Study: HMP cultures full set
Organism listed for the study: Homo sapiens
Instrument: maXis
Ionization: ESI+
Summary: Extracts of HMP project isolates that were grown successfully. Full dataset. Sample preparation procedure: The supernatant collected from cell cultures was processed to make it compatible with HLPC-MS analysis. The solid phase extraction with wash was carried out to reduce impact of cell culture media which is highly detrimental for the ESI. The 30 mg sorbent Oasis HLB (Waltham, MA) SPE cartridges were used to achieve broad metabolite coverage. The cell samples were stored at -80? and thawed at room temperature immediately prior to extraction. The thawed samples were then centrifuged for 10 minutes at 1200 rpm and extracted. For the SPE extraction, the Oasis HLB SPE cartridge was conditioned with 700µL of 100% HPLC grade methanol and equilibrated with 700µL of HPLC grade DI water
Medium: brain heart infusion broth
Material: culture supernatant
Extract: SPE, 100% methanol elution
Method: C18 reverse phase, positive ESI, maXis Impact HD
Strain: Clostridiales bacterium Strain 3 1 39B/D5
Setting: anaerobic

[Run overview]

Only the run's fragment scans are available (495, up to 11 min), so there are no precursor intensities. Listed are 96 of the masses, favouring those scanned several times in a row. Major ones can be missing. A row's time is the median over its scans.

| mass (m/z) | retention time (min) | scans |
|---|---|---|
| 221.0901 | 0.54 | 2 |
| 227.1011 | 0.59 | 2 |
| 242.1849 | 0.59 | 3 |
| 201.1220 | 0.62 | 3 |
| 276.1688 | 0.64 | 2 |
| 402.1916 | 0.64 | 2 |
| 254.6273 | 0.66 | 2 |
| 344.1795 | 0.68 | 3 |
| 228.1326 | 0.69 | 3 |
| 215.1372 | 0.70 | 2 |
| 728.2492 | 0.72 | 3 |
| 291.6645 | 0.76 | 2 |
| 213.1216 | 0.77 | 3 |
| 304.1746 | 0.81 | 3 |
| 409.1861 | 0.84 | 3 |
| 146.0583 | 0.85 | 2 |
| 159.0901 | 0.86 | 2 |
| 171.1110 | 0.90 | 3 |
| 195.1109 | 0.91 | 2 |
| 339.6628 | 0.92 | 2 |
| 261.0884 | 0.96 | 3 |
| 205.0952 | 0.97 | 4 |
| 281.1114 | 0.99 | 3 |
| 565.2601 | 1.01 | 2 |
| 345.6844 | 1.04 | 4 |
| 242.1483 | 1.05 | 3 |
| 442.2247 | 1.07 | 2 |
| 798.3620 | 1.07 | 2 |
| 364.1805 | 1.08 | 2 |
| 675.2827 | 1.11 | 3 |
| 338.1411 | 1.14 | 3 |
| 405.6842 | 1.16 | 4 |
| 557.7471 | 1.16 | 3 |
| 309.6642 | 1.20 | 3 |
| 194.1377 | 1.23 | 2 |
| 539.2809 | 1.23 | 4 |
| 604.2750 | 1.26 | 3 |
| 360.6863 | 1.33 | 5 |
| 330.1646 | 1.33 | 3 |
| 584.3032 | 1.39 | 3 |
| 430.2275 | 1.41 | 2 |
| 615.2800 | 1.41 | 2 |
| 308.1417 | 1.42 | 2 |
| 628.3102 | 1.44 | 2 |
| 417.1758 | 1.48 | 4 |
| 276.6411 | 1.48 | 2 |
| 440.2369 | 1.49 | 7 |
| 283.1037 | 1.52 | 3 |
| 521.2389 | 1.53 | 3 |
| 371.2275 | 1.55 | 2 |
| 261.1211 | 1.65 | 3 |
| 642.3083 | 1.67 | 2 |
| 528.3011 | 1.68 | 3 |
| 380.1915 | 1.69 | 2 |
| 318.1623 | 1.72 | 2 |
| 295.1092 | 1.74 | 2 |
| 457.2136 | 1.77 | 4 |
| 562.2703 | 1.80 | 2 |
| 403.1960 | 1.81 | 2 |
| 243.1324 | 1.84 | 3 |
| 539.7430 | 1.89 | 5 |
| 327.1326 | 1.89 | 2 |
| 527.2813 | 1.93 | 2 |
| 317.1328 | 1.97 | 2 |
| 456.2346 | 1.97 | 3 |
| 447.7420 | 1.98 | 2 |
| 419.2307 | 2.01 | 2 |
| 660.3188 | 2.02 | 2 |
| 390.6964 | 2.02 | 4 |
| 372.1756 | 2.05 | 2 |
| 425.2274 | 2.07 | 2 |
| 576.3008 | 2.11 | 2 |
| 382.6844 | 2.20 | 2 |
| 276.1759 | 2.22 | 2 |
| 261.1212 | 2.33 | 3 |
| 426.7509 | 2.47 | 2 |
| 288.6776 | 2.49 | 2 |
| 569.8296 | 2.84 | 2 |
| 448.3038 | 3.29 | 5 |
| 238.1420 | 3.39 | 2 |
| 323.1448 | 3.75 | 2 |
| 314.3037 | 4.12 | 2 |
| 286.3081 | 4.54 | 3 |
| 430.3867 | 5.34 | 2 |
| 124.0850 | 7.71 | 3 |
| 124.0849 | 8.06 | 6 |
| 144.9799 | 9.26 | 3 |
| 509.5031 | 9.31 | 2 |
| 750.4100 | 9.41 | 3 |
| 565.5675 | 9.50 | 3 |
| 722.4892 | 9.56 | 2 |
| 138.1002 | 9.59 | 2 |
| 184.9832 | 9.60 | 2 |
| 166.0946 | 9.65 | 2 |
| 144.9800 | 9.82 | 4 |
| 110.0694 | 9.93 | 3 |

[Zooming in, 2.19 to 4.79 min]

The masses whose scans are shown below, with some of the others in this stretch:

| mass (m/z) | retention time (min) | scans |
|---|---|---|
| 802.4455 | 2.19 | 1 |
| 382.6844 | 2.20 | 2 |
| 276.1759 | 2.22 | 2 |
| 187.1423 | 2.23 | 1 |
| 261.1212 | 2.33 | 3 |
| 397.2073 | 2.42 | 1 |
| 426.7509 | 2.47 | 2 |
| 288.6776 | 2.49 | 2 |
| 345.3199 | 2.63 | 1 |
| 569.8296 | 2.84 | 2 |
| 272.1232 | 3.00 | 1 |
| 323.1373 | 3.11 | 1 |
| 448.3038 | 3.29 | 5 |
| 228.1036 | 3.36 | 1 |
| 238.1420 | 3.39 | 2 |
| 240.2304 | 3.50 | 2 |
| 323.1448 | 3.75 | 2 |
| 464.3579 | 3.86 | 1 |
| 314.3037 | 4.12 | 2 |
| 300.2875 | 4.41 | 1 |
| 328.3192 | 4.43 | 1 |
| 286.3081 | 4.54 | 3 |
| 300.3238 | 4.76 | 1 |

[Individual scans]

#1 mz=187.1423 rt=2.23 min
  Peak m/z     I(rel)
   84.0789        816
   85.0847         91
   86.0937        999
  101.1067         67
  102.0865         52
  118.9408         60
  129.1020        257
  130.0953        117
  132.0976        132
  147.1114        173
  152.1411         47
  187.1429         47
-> Fragments with one fitting formula: 147.1114 C6H15N2O2+, 101.1067 C5H13N2+.

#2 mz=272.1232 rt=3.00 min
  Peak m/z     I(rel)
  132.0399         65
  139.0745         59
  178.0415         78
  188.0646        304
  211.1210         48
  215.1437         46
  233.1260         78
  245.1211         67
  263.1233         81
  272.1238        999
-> Tentative composition C14H19NNaO3+. Another ion of the same compound would help confirm this.

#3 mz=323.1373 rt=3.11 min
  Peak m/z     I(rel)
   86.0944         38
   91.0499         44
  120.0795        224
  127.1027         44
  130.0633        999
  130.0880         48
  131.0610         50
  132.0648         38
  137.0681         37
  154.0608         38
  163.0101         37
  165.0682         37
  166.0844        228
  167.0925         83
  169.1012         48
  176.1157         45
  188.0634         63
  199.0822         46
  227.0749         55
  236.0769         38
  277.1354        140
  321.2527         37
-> Formula C19H18N2O3, ion [M+H]+. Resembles Indole-3-acetyl-L-phenylalanine (O=C(Cc1c[nH]c2ccccc12)NC(Cc1ccccc1)C(=O)O) but not peak for peak; possibly an isomer.
Peak assignments:
120.0795 = C8H10N+

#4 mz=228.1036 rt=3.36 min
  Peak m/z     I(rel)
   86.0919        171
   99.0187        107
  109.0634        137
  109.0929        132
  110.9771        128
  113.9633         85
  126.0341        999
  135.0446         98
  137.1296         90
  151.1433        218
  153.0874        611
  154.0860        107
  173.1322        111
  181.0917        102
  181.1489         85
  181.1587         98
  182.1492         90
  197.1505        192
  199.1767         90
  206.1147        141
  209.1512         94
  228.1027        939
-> Unknown.

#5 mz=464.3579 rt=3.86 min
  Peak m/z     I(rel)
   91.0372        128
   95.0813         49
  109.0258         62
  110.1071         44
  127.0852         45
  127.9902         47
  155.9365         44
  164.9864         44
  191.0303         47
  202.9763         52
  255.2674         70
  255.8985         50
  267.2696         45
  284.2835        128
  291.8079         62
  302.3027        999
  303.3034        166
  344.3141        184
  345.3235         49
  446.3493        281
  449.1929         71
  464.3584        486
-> Likely the lipid HexSPB 18:0;O2 (C24H49NO7, [M+H]+). Confidence 0.74.
Peak assignments:
255.2674 = C17H35O+
302.3027 = C18H40NO2+ (loss of C6H10O5)
344.3141 = C20H42NO3+ (loss of C4H8O4)
446.3493 = C24H48NO6+ (loss of H2O)
464.3584 = C24H50NO7+ precursor

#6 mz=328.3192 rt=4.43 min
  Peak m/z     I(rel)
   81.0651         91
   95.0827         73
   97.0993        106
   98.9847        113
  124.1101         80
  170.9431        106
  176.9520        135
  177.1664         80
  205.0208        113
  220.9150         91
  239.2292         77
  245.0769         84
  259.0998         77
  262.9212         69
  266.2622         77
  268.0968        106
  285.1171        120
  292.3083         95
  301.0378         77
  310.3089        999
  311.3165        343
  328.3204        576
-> Ion C20H42NO2+, likely [M+H]+ of C20H41NO2; structure open. Confidence 0.72.
Ranked candidates for C20H41NO2 [M+H]+:
NAE 18:0, CCCCCCCCCCCCCCCCCC(=O)NCCO, p=0.09
N,N-Dimethylsphingosine, CCCCCCCCCCCCCC=CC(O)C(CO)N(C)C, p=0.04
6-(tetradecylamino)hexanoic acid, CCCCCCCCCCCCCCNCCCCCC(=O)O, p=0.04
not listed, p=0.83
Peak assignments:
310.3089 = C20H40NO+ (loss of H2O)
328.3204 = C20H42NO2+ precursor

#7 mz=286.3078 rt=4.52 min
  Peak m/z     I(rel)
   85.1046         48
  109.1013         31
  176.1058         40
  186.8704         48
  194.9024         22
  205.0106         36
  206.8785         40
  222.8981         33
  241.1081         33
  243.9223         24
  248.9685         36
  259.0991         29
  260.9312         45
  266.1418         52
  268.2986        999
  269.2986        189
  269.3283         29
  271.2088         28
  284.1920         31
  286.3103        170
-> Tentative composition C18H40NO+. A better scan would help confirm this. Confidence 0.64.
Peak assignments:
268.2986 = C18H38N+ (loss of H2O)
286.3103 = C18H40NO+ precursor

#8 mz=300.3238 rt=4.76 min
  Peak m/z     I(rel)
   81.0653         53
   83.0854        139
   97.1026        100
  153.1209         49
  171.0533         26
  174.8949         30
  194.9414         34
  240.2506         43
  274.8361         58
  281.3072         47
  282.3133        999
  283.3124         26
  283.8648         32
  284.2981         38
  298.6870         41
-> Tentative composition C19H42NO+. A better scan would help confirm this. Confidence 0.75.
Peak assignments:
83.0854 = C6H11+
282.3133 = C19H40N+ (loss of H2O)

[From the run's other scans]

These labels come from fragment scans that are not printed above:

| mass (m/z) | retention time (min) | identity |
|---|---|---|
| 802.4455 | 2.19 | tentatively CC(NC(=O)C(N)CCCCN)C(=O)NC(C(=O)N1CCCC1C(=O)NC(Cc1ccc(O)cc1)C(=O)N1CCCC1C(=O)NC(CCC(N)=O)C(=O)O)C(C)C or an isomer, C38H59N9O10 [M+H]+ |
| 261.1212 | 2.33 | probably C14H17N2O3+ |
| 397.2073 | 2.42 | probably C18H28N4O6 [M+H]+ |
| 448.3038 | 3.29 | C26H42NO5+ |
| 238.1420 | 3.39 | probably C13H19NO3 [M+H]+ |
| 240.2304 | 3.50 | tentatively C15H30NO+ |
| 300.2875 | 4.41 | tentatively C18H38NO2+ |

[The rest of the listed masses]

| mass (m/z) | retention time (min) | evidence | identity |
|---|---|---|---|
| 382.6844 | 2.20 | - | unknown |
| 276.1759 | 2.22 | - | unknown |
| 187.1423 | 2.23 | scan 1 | unknown |
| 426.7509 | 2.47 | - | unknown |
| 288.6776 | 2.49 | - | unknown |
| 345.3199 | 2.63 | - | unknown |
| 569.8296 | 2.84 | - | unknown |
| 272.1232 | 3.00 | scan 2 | tentatively C14H19NNaO3+ |
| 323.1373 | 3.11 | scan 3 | tentatively Indole-3-acetyl-L-phenylalanine or an isomer, C19H18N2O3 [M+H]+ |
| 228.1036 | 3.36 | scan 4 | unknown |
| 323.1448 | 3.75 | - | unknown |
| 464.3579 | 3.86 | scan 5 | likely HexSPB 18:0;O2, C24H49NO7 [M+H]+ |
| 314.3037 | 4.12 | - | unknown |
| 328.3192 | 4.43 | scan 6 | probably C20H41NO2 [M+H]+ |
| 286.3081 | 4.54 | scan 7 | tentatively C18H40NO+ |
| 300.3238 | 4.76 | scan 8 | tentatively C19H42NO+ |